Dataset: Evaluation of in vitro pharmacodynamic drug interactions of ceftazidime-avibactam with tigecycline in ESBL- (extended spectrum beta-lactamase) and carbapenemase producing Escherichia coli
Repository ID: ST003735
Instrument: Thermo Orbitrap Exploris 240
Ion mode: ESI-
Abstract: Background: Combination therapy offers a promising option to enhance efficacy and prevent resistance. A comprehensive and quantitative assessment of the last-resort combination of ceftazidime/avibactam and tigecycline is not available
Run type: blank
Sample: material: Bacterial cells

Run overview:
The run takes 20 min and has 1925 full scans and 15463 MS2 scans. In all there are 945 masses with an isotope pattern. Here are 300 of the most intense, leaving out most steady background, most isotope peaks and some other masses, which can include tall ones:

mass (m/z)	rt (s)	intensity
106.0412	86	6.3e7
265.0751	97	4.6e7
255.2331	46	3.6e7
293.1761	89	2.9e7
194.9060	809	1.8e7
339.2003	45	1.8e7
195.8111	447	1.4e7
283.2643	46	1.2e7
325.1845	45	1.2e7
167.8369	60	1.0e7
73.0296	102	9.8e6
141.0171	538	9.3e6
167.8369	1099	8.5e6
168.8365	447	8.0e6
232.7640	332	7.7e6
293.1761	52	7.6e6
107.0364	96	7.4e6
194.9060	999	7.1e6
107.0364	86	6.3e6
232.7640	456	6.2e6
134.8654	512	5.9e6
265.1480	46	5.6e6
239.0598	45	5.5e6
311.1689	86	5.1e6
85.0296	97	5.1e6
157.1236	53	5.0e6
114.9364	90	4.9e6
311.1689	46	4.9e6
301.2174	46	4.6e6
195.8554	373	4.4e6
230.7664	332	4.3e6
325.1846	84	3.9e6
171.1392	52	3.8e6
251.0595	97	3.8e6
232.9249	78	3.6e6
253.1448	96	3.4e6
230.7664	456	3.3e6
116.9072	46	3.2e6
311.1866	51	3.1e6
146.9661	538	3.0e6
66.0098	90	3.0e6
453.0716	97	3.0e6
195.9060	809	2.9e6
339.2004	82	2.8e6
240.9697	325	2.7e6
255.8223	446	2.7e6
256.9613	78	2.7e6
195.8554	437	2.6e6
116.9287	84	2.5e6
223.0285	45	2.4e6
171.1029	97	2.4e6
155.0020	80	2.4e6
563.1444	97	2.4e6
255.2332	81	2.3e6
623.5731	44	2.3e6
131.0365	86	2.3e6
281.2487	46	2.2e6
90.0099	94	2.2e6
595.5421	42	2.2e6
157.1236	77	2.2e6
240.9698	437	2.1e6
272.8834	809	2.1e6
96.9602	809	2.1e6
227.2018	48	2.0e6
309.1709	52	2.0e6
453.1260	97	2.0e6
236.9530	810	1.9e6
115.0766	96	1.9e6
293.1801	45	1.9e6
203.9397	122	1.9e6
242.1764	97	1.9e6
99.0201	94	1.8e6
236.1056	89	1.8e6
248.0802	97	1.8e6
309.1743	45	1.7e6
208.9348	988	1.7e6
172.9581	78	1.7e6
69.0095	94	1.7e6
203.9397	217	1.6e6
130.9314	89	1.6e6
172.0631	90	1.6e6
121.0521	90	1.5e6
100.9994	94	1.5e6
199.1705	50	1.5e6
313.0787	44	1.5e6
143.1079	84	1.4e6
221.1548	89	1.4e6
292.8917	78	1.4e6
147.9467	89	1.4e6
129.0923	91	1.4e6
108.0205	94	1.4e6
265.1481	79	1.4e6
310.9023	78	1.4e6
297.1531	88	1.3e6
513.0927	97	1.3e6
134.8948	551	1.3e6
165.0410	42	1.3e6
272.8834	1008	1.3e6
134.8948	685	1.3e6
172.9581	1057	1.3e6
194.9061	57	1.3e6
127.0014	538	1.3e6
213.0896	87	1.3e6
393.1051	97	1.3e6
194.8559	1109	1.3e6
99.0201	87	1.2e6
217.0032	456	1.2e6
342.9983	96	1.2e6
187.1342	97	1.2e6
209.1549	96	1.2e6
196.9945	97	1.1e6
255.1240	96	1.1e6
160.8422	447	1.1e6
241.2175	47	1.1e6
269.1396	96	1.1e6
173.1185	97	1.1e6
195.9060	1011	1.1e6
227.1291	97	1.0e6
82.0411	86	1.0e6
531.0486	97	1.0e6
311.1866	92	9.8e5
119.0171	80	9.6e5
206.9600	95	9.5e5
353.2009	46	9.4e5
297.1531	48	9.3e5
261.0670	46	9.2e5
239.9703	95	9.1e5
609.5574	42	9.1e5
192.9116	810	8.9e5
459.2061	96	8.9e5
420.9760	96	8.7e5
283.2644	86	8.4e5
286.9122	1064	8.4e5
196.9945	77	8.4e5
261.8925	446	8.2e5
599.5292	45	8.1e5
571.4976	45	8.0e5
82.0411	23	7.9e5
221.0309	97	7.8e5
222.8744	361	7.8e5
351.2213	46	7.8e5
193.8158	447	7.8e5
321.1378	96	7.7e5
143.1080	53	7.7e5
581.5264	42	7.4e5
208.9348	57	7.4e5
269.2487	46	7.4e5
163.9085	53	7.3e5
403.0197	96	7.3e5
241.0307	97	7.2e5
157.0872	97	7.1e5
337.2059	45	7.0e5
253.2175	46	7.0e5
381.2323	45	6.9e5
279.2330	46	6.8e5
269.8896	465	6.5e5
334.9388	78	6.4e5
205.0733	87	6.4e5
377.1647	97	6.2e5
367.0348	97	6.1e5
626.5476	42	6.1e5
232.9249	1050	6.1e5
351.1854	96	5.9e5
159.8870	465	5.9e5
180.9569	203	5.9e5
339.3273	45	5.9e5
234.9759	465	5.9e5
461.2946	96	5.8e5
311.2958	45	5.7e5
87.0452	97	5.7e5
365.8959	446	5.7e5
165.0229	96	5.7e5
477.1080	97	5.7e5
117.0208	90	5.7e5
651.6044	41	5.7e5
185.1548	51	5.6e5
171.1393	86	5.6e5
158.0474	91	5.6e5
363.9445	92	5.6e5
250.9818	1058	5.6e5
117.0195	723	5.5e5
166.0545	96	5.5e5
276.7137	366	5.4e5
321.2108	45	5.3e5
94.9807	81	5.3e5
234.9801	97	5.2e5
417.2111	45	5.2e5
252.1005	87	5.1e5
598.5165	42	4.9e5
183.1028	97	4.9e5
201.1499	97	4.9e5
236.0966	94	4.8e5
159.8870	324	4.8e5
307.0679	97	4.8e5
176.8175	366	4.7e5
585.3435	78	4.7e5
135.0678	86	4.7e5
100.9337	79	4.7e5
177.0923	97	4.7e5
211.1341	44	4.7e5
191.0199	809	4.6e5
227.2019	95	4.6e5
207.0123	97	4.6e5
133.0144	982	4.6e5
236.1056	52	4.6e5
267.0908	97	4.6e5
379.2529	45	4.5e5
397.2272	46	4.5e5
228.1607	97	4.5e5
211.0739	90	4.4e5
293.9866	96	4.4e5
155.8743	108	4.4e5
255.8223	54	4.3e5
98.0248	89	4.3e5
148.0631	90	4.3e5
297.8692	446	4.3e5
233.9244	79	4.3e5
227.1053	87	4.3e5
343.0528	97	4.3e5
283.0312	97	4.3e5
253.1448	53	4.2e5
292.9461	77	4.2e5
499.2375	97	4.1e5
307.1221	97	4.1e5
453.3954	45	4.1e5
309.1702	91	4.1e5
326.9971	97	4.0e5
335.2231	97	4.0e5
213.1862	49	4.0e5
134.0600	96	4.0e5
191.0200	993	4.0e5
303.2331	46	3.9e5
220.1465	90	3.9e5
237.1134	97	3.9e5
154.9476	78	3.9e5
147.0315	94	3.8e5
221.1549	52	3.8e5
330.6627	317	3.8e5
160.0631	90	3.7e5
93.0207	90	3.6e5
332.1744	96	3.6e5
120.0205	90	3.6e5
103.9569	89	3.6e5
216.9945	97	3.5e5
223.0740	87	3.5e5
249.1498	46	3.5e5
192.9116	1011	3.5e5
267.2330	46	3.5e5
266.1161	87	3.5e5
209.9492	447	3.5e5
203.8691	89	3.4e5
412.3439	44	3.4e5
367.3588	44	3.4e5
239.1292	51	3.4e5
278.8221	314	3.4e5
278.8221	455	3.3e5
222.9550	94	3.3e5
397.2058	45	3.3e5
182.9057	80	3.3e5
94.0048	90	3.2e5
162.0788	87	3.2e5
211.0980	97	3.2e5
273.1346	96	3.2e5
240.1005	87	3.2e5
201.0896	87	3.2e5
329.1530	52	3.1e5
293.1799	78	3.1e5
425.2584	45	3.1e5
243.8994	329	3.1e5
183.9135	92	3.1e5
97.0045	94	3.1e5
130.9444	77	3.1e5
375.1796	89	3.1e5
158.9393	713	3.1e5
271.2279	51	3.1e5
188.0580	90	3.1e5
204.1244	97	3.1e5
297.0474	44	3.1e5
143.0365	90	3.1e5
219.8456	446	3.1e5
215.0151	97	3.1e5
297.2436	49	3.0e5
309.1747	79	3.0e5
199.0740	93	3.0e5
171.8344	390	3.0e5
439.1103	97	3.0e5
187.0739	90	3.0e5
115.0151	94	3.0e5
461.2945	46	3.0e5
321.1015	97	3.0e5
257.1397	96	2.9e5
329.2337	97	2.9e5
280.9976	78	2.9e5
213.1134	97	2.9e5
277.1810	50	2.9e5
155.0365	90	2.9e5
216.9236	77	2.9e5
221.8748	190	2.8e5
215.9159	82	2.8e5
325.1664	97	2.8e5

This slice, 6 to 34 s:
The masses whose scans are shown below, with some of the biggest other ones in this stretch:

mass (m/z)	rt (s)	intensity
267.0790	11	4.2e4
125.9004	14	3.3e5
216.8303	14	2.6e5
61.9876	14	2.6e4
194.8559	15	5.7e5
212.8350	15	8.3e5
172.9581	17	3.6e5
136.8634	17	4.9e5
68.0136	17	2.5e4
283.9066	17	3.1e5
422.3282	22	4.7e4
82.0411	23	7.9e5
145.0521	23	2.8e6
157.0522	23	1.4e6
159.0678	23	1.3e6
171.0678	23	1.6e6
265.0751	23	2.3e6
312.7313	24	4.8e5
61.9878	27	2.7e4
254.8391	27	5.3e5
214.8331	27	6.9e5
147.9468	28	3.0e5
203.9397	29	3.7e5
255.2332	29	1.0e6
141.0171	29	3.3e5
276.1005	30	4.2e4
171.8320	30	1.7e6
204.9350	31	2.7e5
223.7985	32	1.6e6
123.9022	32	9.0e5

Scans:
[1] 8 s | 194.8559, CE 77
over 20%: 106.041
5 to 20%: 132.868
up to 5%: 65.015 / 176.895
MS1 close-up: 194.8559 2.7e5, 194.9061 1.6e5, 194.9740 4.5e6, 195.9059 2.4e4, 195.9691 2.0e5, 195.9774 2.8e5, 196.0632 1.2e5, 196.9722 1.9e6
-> Likely inorganic or metal-containing ion. A better scan would help confirm this. Estimated probability 0.78. The spectrum may be mixed.

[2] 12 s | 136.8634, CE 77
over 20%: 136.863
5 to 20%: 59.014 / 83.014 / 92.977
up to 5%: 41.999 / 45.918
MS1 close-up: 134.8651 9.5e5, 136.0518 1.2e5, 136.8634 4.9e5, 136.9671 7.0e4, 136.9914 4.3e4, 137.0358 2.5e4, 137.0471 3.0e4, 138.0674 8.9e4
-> Not annotated.

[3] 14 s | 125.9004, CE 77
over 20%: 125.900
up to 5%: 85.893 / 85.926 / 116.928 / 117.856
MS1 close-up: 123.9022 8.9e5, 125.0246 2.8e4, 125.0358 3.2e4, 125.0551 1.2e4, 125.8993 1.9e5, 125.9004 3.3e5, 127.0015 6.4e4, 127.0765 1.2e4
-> Likely inorganic or metal-containing ion. Estimated probability 0.65.

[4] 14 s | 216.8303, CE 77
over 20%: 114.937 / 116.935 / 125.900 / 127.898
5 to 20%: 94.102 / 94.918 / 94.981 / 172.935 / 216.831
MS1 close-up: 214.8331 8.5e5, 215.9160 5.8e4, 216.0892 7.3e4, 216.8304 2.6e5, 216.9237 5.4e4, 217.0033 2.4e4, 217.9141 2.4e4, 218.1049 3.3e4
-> Likely inorganic or metal-containing ion. Estimated probability 0.80.

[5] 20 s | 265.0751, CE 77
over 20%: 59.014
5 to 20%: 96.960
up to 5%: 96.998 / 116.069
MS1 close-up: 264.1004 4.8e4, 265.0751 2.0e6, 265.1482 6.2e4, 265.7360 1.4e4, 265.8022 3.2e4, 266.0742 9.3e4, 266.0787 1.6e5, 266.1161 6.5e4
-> C10H17O6S-; most likely C10H18O6S as [M-H]-. No structure assigned. A better scan would help confirm this. Estimated probability 0.79.
Peak assignments: 59.014 C2H3O2-; 96.960 HO4S-

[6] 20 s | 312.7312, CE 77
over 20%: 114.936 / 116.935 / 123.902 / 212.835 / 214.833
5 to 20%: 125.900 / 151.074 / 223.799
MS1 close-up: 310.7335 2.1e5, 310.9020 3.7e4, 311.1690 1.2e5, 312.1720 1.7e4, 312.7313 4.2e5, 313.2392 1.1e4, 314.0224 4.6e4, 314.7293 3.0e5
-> Likely inorganic or metal-containing ion. Estimated probability 0.80.

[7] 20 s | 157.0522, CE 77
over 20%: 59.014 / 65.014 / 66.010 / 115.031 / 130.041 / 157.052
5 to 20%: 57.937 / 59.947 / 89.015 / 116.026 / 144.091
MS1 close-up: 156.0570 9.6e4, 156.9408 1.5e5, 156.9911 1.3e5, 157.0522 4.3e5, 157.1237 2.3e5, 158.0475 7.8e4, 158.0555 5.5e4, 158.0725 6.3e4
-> C8H5N4-; most likely C8H6N4 as [M-H]-. No structure assigned. Estimated probability 0.89. The spectrum may be mixed.
Peak assignments: 65.014 C3HN2- loss of C5H4N2; 130.041 C7H4N3- loss of HCN; 157.052 C8H5N4- precursor
Structure candidates for C8H6N4 [M-H]-, most likely first: [3-(cyanoamino)phenyl]cyanamide, N#CNc1cccc(NC#N)c1: 0.05; [2-(cyanoamino)phenyl]cyanamide, N#CNc1ccccc1NC#N: 0.05; quinoxaline-2,3-diimine, N=C1N=c2ccccc2=NC1=N: 0.05; [4-(cyanoamino)phenyl]cyanamide, N#CNc1ccc(NC#N)cc1: 0.04; none of these: 0.81

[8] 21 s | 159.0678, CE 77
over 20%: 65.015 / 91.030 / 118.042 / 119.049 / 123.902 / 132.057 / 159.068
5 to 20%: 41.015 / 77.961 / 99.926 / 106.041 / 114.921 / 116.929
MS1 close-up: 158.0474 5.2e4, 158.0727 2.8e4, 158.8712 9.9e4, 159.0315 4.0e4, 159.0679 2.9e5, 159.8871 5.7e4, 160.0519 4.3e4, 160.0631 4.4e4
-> C8H7N4-; most likely C8H8N4 as [M-H]-. No structure assigned. Estimated probability 0.76.
Peak assignments: 65.015 C3HN2- loss of C5H6N2; 91.030 C5H3N2- loss of C3H4N2; 106.041 C5H4N3- loss of C3H3N; 118.042 C6H4N3- loss of C2H3N; 119.049 C6H5N3-•; 132.057 C7H6N3- loss of HCN; 159.068 C8H7N4- precursor

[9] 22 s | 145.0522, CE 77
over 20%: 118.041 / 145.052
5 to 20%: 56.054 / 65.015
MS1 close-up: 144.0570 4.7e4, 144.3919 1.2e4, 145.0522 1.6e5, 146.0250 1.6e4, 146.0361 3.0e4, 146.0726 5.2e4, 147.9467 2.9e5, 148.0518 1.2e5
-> C7H5N4-; most likely C7H6N4 as [M-H]-. No structure assigned. Estimated probability 0.79.
Peak assignments: 65.015 C3HN2- loss of C4H4N2; 118.041 C6H4N3- loss of HCN; 145.052 C7H5N4- precursor

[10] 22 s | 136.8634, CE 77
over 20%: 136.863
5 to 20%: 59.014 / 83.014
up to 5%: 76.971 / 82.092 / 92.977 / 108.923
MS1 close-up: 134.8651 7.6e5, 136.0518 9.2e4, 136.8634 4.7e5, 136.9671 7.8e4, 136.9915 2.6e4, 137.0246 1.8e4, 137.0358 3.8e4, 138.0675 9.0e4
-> No confident match or formula.

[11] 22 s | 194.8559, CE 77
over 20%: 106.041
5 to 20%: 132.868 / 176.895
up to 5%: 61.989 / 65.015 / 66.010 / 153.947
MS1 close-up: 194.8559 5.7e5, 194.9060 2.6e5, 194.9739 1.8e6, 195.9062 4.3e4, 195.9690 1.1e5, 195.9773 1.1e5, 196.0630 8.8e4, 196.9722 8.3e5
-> Likely inorganic or metal-containing ion. A better scan would help confirm this. Estimated probability 0.78. The spectrum may be mixed.

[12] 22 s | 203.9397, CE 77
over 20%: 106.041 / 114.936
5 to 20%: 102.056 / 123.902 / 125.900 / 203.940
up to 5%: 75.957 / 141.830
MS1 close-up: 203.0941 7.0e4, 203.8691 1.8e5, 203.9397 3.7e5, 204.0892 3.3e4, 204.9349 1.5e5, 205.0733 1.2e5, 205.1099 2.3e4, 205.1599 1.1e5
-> No confident match or formula.

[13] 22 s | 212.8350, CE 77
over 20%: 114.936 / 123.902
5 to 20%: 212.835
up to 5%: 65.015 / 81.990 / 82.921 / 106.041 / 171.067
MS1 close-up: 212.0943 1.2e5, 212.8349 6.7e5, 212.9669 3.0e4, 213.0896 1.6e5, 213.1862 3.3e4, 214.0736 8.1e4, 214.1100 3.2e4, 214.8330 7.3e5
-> Likely inorganic or metal-containing ion. Estimated probability 0.80.

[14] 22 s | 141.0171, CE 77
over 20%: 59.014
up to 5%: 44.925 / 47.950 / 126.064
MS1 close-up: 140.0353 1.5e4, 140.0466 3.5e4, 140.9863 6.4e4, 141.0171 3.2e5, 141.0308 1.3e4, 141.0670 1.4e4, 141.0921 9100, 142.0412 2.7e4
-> Probably not a sample metabolite as such: salt cluster ion, C4H6O4Na-. A better scan would help confirm this. Estimated probability 0.93.

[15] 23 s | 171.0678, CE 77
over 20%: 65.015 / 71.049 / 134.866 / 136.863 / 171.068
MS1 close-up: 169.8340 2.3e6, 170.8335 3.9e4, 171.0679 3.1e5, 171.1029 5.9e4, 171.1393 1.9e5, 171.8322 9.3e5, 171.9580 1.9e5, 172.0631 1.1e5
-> Composition C9H7N4-; not identified further. A better scan would help confirm this. The spectrum may be mixed.

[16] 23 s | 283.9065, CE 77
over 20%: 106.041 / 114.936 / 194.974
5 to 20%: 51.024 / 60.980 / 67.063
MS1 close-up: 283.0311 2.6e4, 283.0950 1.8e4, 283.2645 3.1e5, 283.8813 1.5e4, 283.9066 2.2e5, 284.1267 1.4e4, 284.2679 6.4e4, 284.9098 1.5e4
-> Not annotated.

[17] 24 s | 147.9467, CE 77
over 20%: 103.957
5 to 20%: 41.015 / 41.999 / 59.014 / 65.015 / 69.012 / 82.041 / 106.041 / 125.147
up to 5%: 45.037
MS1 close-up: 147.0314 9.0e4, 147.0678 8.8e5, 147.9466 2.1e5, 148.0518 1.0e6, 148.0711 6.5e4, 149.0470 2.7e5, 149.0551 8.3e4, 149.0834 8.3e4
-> Likely inorganic or metal-containing ion. Estimated probability 0.80. The spectrum may be mixed.

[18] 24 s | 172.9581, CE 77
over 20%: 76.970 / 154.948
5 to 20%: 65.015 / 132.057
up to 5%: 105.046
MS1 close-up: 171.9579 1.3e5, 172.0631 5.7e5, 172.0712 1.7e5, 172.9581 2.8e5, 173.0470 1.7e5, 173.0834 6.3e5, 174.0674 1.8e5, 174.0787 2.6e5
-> Ion formula probably C2H5O5S2-. A better scan would help confirm this. Estimated probability 0.70. The spectrum may be mixed.
Peak assignments: 76.970 CHO2S- loss of CH4O3S; 154.948 C2H3O4S2- loss of H2O

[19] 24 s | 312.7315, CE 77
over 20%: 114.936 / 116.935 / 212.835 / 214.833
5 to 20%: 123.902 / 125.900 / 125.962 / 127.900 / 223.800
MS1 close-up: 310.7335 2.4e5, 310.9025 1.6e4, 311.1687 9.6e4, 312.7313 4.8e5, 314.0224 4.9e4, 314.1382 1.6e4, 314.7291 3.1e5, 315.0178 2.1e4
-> Likely inorganic or metal-containing ion. Estimated probability 0.80.

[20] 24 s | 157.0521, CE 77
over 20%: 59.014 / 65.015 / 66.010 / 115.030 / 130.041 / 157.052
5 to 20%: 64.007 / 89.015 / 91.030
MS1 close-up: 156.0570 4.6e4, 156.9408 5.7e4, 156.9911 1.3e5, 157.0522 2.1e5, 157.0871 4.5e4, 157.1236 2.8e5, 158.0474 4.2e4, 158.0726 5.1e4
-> C8H5N4-; most likely C8H6N4 as [M-H]-. No structure assigned. Estimated probability 0.85. The spectrum may be mixed.
Peak assignments: 65.015 C3HN2- loss of C5H4N2; 91.030 C5H3N2- loss of C3H2N2; 130.041 C7H4N3- loss of HCN; 157.052 C8H5N4- precursor
Structure candidates for C8H6N4 [M-H]-, most likely first: [3-(cyanoamino)phenyl]cyanamide, N#CNc1cccc(NC#N)c1: 0.05; [2-(cyanoamino)phenyl]cyanamide, N#CNc1ccccc1NC#N: 0.05; quinoxaline-2,3-diimine, N=C1N=c2ccccc2=NC1=N: 0.05; [4-(cyanoamino)phenyl]cyanamide, N#CNc1ccc(NC#N)cc1: 0.04; none of these: 0.81

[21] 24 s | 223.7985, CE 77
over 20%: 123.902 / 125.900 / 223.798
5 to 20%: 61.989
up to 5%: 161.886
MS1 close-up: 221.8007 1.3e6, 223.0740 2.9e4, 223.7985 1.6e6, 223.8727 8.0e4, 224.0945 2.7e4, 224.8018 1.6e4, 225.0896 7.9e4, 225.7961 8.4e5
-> Likely inorganic or metal-containing ion. Estimated probability 0.80.

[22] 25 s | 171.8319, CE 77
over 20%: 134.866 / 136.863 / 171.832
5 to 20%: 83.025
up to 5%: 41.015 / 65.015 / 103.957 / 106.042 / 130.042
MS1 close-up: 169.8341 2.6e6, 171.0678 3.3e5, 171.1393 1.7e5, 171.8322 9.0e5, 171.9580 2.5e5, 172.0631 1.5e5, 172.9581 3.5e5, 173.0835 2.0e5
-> Likely inorganic or metal-containing ion. A better scan would help confirm this. Estimated probability 0.78.

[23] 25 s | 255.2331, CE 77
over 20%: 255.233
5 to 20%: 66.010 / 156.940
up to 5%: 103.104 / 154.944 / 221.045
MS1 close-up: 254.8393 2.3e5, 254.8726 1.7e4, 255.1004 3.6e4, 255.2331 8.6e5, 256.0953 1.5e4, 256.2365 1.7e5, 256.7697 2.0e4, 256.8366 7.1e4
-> Ion formula probably C16H31O2-.

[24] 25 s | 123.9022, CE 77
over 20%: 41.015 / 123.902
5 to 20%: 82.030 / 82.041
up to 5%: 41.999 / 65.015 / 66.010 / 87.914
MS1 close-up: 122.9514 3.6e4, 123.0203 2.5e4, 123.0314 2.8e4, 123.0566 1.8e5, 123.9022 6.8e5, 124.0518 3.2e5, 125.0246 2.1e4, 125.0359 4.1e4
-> Unassigned.

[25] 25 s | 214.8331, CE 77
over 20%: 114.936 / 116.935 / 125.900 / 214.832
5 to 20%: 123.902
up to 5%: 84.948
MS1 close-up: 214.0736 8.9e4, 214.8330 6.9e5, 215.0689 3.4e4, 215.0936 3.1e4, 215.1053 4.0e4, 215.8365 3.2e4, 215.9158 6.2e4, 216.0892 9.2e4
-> Likely inorganic or metal-containing ion. Estimated probability 0.80.

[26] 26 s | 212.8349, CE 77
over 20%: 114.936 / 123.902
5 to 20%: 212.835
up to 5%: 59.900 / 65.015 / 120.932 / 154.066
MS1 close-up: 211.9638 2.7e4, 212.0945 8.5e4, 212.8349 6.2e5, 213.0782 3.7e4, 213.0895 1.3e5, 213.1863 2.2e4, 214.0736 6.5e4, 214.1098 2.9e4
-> Likely inorganic or metal-containing ion. Estimated probability 0.80.

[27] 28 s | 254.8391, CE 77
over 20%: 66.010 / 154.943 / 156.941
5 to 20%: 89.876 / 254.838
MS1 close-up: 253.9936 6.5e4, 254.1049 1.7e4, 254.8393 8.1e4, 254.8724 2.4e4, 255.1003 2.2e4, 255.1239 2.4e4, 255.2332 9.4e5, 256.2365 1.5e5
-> Likely inorganic or metal-containing ion. Estimated probability 0.65. The spectrum may be mixed.

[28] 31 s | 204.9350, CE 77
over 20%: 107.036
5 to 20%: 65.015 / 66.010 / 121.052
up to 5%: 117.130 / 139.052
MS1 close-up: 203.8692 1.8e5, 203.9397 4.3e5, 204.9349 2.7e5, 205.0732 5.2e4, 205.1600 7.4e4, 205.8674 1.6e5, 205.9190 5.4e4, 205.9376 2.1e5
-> No confident match or formula.

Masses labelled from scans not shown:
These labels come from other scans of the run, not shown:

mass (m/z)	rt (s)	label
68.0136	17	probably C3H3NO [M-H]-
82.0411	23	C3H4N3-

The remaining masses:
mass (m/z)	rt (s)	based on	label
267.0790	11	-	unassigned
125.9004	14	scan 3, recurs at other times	probably an inorganic or metal-containing ion (perhaps background, or a peak's tail)
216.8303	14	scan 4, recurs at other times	probably an inorganic or metal-containing ion (perhaps background, or a peak's tail)
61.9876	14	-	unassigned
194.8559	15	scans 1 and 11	probably an inorganic or metal-containing ion
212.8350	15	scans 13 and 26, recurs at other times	probably an inorganic or metal-containing ion (perhaps background, or a peak's tail)
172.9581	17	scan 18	tentatively C2H5O5S2- (the spectrum may be mixed)
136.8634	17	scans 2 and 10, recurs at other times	unassigned (perhaps background, or a peak's tail)
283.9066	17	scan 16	unassigned
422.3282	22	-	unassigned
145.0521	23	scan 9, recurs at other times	probably C7H6N4 [M-H]- (perhaps background, or a peak's tail)
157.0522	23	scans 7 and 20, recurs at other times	probably C8H6N4 [M-H]- (the spectrum may be mixed) (perhaps background, or a peak's tail)
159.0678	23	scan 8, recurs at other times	probably C8H8N4 [M-H]- (perhaps background, or a peak's tail)
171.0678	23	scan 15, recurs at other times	probably C9H7N4- (the spectrum may be mixed) (perhaps background, or a peak's tail)
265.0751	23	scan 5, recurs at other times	probably C10H18O6S [M-H]- (perhaps background, or a peak's tail)
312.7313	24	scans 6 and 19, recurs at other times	probably an inorganic or metal-containing ion (perhaps background, or a peak's tail)
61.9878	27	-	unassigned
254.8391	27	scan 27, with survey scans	probably an isotope peak of 252.8411
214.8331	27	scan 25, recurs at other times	probably an inorganic or metal-containing ion (perhaps background, or a peak's tail)
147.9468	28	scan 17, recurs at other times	probably an inorganic or metal-containing ion (perhaps background, or a peak's tail)
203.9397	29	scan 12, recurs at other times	unassigned (perhaps background, or a peak's tail)
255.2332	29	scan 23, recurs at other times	tentatively C16H31O2- (perhaps background, or a peak's tail)
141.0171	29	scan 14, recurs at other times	probably a salt cluster ion (perhaps background, or a peak's tail)
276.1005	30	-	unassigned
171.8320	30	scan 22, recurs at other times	probably an inorganic or metal-containing ion (perhaps background, or a peak's tail)
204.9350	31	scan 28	unassigned
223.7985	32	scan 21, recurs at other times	probably an inorganic or metal-containing ion (perhaps background, or a peak's tail)
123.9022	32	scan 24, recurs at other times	unassigned (perhaps background, or a peak's tail)